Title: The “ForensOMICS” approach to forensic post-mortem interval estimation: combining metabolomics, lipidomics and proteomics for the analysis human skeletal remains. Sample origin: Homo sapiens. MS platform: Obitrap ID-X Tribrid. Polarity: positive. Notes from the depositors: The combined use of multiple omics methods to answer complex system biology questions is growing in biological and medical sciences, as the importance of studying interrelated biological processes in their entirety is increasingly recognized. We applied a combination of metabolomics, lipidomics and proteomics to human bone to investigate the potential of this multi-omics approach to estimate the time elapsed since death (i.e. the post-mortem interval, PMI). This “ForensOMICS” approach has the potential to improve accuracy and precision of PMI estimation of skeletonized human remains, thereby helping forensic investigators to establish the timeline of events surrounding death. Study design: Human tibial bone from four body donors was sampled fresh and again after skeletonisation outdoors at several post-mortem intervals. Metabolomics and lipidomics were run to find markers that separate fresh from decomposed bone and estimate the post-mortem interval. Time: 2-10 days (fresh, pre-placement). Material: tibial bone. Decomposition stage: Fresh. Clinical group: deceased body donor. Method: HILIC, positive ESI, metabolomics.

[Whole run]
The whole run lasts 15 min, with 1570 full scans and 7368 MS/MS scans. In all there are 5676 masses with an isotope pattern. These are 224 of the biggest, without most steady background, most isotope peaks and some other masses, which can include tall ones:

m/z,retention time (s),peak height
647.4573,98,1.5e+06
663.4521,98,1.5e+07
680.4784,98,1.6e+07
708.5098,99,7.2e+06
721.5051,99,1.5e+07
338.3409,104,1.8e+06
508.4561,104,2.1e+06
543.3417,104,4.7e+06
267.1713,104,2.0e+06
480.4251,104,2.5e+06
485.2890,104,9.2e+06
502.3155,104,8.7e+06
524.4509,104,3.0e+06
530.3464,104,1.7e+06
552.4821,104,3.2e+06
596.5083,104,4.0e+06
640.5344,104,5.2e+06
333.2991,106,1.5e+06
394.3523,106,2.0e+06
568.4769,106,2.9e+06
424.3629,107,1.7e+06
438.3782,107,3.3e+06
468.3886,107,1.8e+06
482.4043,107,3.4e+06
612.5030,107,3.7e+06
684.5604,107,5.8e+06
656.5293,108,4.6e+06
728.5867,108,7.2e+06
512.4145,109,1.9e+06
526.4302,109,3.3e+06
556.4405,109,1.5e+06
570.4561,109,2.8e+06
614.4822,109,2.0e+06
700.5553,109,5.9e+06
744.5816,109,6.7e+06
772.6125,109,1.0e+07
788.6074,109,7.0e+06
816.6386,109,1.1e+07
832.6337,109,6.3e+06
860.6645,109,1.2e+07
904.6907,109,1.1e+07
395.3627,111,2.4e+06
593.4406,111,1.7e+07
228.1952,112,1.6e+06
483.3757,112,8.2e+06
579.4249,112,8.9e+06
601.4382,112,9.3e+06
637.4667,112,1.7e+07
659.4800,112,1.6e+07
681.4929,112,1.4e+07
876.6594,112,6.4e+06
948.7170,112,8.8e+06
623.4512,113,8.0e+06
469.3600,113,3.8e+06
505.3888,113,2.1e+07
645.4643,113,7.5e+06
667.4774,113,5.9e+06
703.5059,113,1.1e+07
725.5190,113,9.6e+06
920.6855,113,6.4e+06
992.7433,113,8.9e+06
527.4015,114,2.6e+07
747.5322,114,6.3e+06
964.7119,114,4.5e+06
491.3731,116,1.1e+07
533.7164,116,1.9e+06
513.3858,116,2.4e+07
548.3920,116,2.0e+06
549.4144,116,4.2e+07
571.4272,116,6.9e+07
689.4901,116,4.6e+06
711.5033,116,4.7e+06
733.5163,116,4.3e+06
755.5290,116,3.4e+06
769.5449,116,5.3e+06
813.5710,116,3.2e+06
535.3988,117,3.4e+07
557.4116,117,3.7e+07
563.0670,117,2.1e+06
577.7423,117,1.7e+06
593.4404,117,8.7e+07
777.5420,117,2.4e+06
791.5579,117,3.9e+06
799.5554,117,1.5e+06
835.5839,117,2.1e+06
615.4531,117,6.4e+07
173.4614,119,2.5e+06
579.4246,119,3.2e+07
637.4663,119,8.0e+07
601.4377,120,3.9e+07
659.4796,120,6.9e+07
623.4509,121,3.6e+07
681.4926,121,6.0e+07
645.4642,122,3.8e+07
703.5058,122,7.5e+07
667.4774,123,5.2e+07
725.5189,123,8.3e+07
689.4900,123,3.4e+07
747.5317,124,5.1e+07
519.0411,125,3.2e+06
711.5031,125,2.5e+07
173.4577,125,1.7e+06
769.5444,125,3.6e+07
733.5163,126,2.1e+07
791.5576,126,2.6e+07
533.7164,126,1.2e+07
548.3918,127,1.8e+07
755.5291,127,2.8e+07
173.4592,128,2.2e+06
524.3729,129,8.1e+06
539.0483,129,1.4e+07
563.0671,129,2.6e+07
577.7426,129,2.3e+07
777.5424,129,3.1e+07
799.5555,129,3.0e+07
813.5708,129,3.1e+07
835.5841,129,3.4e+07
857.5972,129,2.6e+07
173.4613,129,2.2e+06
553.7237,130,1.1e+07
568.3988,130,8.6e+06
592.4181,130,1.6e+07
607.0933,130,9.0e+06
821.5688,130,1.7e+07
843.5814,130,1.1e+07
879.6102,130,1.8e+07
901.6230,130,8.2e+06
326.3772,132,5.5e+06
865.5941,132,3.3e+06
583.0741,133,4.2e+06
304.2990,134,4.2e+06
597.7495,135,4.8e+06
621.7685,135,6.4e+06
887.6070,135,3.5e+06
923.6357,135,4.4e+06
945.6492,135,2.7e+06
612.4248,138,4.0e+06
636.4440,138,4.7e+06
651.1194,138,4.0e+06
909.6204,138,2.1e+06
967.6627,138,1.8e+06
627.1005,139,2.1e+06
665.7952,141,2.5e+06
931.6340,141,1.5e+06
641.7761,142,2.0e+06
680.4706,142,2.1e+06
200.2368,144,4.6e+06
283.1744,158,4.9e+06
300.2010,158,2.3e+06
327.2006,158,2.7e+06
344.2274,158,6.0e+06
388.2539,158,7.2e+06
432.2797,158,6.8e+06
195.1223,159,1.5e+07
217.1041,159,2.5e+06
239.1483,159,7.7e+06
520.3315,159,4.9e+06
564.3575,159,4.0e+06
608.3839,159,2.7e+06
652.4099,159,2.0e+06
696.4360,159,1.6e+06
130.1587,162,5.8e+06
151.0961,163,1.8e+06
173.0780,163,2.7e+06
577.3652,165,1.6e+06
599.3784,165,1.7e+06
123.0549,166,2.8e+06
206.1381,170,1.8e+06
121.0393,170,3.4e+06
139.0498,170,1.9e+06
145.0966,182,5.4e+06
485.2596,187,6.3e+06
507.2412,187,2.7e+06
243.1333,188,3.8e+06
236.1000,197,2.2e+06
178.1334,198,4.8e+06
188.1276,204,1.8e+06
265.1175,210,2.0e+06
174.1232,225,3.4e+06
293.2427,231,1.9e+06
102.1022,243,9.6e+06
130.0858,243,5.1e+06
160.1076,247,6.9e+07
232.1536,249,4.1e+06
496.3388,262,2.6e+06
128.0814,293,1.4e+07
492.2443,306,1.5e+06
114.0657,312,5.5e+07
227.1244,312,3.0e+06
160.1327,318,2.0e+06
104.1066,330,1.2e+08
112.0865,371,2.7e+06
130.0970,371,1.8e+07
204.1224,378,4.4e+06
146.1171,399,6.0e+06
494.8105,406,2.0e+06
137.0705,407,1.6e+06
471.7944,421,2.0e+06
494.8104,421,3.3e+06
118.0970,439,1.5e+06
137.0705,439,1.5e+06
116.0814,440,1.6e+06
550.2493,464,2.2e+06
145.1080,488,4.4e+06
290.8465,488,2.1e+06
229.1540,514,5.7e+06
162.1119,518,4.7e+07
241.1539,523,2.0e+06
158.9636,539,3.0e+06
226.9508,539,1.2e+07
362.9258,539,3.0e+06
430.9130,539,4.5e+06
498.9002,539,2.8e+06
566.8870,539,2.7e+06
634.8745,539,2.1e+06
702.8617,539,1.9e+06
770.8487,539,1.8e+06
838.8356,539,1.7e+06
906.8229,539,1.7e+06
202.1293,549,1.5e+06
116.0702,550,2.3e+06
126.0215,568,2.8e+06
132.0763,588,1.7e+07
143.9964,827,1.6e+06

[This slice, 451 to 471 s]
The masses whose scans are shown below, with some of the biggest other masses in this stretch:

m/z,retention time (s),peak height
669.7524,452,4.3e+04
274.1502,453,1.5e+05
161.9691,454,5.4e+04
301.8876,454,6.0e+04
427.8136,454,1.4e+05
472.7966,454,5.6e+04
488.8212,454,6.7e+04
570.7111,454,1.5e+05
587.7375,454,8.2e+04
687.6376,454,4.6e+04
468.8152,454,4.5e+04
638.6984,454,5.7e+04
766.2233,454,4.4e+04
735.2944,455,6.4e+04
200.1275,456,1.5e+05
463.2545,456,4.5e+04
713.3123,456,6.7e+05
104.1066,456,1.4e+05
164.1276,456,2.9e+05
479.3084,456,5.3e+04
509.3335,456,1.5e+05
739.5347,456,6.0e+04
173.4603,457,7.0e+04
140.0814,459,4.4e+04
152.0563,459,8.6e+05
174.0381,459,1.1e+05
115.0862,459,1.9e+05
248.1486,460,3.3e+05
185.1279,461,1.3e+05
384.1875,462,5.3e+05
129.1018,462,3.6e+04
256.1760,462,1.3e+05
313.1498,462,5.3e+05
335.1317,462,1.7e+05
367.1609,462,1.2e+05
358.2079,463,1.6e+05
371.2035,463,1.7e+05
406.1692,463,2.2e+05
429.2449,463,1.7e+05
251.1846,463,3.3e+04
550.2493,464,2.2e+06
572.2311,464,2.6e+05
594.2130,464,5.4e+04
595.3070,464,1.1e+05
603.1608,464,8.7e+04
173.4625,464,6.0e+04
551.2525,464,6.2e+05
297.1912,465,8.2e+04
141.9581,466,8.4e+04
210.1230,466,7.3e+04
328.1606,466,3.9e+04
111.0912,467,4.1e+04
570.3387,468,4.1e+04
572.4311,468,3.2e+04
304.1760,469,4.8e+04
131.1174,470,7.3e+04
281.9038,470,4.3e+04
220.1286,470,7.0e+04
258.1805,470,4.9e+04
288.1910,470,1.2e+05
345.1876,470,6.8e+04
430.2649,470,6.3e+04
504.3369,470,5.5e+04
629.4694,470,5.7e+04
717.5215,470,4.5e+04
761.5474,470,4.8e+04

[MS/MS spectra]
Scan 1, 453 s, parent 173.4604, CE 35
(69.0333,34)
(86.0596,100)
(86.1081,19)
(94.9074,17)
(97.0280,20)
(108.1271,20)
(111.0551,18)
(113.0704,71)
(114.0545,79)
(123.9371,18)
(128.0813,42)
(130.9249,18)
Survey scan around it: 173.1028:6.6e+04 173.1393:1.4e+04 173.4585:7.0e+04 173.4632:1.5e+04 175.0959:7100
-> No confident formula. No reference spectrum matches. The spectrum may be mixed.

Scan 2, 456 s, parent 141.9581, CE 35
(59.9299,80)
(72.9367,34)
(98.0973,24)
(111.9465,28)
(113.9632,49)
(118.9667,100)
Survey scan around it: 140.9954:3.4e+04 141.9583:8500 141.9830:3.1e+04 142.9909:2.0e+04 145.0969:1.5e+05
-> Likely inorganic or metal-containing ion. The spectrum may be mixed.

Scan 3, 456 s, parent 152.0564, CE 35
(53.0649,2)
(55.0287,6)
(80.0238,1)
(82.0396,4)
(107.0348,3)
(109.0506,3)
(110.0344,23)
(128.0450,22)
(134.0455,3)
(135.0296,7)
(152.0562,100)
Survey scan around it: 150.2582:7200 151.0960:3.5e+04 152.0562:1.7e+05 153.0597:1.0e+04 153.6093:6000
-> Composition C5H6N5O+; not identified further. Likely class: Imidazopyrimidines.

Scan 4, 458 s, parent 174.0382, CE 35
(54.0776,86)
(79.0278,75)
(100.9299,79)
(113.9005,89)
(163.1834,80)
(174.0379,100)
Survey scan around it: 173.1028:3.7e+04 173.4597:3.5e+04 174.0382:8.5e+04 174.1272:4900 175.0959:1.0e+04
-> Composition C5H5N5NaO+; not identified further. Another ion of the same compound would help confirm this. Much of the strong signal is not assigned to this ion.

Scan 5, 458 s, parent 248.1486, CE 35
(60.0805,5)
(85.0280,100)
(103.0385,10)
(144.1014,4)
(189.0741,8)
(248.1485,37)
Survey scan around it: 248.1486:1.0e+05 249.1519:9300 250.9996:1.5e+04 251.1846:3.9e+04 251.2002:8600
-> [M+H]+ of CAR 4:0;O, C11H21NO5; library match, given at the level the spectrum supports. The places of the oxygens and of any double bond are not determined. Belongs to acylcarnitine.

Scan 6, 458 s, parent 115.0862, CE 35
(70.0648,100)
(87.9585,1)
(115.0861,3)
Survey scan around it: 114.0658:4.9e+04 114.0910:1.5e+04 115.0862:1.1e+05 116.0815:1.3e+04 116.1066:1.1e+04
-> Precursor loses CH3NO to 70.0648. C5H11N2O+; most likely C5H10N2O as [M+H]+. No structure assigned.
Chance of each structure for C5H10N2O [M+H]+: prolinamide, NC(=O)C1CCCN1: 11%; 3-aminopiperidin-2-one, NC1CCCNC1=O: 5%; none of these: 84%

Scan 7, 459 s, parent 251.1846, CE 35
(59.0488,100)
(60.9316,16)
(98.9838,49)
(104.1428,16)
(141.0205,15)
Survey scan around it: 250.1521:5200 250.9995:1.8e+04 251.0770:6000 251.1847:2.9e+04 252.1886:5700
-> Tentative composition C12H27O5+. This scan alone may not settle the call.
Chance of each structure for C12H26O5 [M+H]+: Tetrapropylene glycol, CC(O)COC(C)COC(C)COC(C)CO: 26%; none of these: 74%

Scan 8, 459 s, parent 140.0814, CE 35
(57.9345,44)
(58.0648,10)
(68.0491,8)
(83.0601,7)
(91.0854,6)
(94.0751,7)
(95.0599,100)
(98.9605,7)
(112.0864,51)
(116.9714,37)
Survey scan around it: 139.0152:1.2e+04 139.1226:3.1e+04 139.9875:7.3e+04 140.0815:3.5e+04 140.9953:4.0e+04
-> Precursor loses CO to 112.0864, CH3NO to 95.0599. C6H10N3O+; most likely C6H9N3O as [M+H]+. No structure assigned. The spectrum may be mixed.
Chance of each structure for C6H9N3O [M+H]+: N-[2-(1H-imidazol-5-yl)ethyl]formamide, O=CNCCc1cnc[nH]1: 35%; none of these: 65%

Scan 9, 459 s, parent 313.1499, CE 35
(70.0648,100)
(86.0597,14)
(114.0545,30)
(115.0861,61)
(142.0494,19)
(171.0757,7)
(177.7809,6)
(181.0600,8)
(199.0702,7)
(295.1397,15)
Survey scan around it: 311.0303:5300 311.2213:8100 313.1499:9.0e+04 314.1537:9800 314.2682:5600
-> C13H21N4O5+; most likely C13H20N4O5 as [M+H]+. No structure assigned.
Chance of each structure for C13H20N4O5 [M+H]+: NC(=O)C1CCCN1C(=O)CNC(=O)C1CC(O)CN1C=O (in silico): 20%; none of these: 80%

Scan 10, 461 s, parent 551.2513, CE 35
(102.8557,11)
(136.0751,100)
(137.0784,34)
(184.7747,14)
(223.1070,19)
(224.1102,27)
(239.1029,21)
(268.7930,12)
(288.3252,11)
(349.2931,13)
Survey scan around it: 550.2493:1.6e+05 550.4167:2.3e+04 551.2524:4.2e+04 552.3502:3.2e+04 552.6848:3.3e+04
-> C25H36N5O9+; most likely C25H35N5O9 as [M+H]+. No structure assigned. Likely class: Polypeptides. The selected precursor is its M+1 isotope peak.

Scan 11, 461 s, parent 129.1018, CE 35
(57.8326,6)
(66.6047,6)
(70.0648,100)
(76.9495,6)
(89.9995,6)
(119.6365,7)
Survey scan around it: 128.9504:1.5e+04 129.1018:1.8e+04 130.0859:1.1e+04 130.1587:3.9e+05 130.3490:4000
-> C6H13N2O+; most likely C6H12N2O as [M+H]+. No structure assigned.

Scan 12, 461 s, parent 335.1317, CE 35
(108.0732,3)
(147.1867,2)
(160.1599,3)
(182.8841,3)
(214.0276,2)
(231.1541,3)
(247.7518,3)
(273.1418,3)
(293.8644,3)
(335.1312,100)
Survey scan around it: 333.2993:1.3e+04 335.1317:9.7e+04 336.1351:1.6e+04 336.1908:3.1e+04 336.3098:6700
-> Appears at about the same time as scan 9, and the two masses fit one molecule, C13H20N4O5, as [M+H]+ there and [M+Na]+ here. The ion is then C13H20N4NaO5+.

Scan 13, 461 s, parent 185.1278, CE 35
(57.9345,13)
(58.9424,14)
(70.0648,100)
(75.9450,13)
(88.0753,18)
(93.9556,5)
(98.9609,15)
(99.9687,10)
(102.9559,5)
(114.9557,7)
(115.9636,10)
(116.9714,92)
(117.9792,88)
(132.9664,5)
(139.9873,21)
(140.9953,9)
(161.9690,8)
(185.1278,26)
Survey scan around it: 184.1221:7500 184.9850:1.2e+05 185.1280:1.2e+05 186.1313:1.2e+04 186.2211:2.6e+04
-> C9H17N2O2+; most likely C9H16N2O2 as [M+H]+. No structure assigned. Much of the strong signal is not assigned to this ion.

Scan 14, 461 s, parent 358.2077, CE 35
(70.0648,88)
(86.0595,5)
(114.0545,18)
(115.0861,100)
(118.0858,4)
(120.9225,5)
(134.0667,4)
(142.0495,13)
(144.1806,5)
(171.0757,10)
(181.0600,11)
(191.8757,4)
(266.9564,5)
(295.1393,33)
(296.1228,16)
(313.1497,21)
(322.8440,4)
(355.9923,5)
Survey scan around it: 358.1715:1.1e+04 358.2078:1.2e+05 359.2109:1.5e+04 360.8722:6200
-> Precursor loses C2H7N to 313.1497. Tentative composition C15H28N5O5+. This scan alone may not settle the call.

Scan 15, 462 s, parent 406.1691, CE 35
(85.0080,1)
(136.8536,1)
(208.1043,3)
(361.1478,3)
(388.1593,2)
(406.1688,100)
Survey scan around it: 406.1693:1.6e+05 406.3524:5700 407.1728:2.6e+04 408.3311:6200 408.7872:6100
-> Precursor loses CH3NO to 361.1478. Tentative composition C16H25N5NaO6+. Another ion of the same compound would help confirm this.

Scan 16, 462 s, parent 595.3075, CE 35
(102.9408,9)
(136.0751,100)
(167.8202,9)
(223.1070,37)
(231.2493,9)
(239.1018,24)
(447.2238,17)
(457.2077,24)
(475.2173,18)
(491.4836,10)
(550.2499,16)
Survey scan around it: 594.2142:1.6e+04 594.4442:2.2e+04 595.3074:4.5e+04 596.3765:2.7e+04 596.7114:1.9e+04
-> C27H43N6O9+; most likely C27H39N5O9 as [M+NH4]+. No structure assigned. Likely class: Polypeptides.

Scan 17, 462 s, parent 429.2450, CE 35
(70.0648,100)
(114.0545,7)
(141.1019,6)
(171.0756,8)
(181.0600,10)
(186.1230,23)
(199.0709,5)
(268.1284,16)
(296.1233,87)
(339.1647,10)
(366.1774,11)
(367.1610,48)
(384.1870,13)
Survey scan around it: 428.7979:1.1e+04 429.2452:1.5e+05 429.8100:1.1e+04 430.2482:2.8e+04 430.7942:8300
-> Precursor loses C2H7N to 384.1870. No confident formula. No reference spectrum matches.

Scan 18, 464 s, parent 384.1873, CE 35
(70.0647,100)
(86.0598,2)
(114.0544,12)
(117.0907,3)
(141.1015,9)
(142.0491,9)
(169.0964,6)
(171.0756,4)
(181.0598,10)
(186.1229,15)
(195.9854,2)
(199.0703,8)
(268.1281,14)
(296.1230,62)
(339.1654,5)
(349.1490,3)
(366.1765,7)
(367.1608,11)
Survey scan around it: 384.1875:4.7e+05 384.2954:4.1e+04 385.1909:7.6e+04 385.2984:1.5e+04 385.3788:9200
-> Precursor loses NH3 to 367.1608. C16H26N5O6+; most likely C16H25N5O6 as [M+H]+. No structure assigned.
Chance of each structure for C16H25N5O6 [M+H]+: CC(NC(=O)C1CCCN1C(=O)CNC(=O)C1CC(O)CN1C=O)C(N)=O (in silico): 19%; none of these: 81%

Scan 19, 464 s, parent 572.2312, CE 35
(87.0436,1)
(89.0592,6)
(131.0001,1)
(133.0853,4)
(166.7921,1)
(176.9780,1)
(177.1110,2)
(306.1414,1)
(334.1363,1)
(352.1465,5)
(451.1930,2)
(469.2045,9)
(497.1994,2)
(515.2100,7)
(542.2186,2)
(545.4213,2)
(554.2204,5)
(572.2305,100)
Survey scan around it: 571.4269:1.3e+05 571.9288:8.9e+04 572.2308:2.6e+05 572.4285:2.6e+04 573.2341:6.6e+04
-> Precursor loses H2O to 554.2204, CH2O to 542.2186, C2H5NO2 to 497.1994. C25H35N5NaO9+; most likely C25H35N5O9 as [M+Na]+. No structure assigned. Likely class: Polypeptides.

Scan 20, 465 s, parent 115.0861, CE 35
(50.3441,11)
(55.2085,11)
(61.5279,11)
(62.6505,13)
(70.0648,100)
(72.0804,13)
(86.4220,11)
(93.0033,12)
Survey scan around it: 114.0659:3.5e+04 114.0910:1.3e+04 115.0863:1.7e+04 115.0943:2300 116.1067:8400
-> Precursor loses HNCO to 72.0804, CH3NO to 70.0648. C5H11N2O+; most likely C5H10N2O as [M+H]+. No structure assigned. Likely class: Carboxylic acids and derivatives.
Chance of each structure for C5H10N2O [M+H]+: prolinamide, NC(=O)C1CCCN1: 28%; 3-aminopiperidin-2-one, NC1CCCNC1=O: 3%; none of these: 69%

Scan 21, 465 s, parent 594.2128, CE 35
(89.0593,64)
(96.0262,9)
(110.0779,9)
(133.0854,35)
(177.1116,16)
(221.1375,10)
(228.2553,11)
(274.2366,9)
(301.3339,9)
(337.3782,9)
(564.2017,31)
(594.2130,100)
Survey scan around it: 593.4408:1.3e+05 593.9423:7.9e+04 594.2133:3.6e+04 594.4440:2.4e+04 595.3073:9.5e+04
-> Elutes with scan 19, and together they fit one molecule, C25H35N5O9, as [M+Na]+ there and [M+2Na-H]+ here. From this scan alone: Precursor loses CH2O to 564.2017. No confident formula. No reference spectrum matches. The spectrum may be mixed.

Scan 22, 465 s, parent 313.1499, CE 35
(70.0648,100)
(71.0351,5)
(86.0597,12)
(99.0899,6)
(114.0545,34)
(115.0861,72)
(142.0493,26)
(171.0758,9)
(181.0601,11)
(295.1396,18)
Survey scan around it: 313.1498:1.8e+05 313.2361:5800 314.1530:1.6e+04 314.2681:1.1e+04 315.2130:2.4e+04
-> Composition C13H21N4O5+; not identified further. Likely class: Carboxylic acids and derivatives.

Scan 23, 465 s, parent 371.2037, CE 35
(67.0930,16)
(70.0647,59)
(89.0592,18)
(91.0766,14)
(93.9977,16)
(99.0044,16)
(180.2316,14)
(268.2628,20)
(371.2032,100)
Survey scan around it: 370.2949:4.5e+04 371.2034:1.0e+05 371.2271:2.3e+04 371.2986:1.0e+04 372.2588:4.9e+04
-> No confident formula. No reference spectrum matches.

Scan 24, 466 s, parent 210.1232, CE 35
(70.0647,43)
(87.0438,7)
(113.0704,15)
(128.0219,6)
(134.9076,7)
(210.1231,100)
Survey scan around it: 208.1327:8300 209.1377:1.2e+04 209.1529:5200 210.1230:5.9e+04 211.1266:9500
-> C10H16N3O2+; most likely C10H15N3O2 as [M+H]+. No structure assigned.

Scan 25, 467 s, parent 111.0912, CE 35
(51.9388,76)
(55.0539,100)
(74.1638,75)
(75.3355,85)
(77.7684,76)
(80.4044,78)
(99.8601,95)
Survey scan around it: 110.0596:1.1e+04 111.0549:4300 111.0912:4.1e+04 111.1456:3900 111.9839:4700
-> Tentative composition C6H11N2+. Much of the strong signal is not assigned to this ion.

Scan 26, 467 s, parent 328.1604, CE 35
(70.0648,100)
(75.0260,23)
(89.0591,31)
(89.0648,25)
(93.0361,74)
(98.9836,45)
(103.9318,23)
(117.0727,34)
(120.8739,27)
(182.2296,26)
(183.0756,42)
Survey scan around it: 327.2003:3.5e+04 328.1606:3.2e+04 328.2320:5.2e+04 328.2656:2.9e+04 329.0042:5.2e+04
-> No confident formula. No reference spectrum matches. The spectrum may be mixed.

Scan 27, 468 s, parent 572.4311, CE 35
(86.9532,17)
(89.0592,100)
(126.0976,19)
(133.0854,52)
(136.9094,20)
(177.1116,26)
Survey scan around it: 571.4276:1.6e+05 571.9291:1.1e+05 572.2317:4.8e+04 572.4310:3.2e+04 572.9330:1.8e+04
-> No confident formula. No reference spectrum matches. The spectrum may be mixed.

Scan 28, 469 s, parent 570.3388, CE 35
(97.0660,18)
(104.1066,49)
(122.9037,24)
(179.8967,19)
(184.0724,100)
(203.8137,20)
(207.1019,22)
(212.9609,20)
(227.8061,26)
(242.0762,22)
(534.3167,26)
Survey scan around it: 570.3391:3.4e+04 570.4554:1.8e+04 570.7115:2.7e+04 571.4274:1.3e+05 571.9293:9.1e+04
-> No confident formula. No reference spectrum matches. The spectrum may be mixed.

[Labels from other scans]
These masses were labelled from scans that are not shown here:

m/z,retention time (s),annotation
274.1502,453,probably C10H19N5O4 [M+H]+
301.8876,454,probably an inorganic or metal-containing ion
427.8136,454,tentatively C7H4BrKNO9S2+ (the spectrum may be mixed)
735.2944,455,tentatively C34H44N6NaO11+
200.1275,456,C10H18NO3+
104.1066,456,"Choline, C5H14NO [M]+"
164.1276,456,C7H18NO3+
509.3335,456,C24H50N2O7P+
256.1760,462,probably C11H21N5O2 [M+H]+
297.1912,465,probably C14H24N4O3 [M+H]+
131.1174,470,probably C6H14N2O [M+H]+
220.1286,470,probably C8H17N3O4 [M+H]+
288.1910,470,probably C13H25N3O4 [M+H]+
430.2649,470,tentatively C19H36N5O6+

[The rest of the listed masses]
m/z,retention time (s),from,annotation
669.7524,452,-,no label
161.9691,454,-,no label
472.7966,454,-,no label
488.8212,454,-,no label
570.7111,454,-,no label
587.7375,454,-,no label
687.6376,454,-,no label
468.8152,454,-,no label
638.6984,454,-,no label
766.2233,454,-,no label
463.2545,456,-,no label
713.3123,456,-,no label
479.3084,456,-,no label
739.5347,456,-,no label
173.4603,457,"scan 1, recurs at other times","no label (perhaps background, or a peak's tail)"
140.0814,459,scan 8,probably C6H9N3O [M+H]+ (the spectrum may be mixed)
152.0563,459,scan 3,C5H6N5O+
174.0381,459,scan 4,probably C5H5N5NaO+ (the spectrum may be mixed)
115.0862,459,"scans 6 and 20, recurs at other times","probably C5H10N2O [M+H]+ (perhaps background, or a peak's tail)"
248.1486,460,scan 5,"putatively CAR 4:0;O, C11H21NO5 [M+H]+"
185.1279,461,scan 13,probably C9H16N2O2 [M+H]+ (the spectrum may be mixed)
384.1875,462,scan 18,probably C16H25N5O6 [M+H]+
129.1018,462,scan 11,probably C6H12N2O [M+H]+
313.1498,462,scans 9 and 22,probably C13H20N4O5 [M+H]+
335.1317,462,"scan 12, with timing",probably [M+Na]+ of the molecule that gives 313.1498 (C13H20N4O5)
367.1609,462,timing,probably [M+H-NH3]+ of the molecule that gives 384.1875 (C16H25N5O6)
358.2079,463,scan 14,tentatively C15H28N5O5+
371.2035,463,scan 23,no label
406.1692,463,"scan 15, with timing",probably [M+Na]+ of the molecule that gives 384.1875 (C16H25N5O6)
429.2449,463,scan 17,no label
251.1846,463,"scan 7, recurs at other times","tentatively C12H27O5+ (perhaps background, or a peak's tail)"
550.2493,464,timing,probably [M+H]+ of the molecule that gives 572.2311 (C25H35N5O9)
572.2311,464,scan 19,probably C25H35N5O9 [M+Na]+
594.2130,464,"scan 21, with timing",probably [M+2Na-H]+ of the molecule that gives 572.2311 (C25H35N5O9)
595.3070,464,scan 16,probably C27H39N5O9 [M+NH4]+
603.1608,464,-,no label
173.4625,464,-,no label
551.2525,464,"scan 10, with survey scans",probably an isotope peak of 550.2493
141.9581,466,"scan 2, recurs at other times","probably an inorganic or metal-containing ion (perhaps background, or a peak's tail)"
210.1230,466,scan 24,probably C10H15N3O2 [M+H]+
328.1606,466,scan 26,no label
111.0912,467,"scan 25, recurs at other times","tentatively C6H11N2+ (the spectrum may be mixed) (perhaps background, or a peak's tail)"
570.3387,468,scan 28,no label
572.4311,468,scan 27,no label
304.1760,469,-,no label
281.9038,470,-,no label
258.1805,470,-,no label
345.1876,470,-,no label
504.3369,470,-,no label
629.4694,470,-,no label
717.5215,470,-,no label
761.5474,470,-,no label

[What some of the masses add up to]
- At 462 s, 3 masses probably come from one molecule, C16H25N5O6: 384.1875 [M+H]+, 406.1692 [M+Na]+ and 367.1609 [M+H-NH3]+.
- At 462 s, 2 masses probably come from one molecule, C13H20N4O5: 313.1498 [M+H]+ and 335.1317 [M+Na]+.
- At 464 s, 3 masses probably come from one molecule, C25H35N5O9: 572.2311 [M+Na]+, 550.2493 [M+H]+ and 594.2130 [M+2Na-H]+.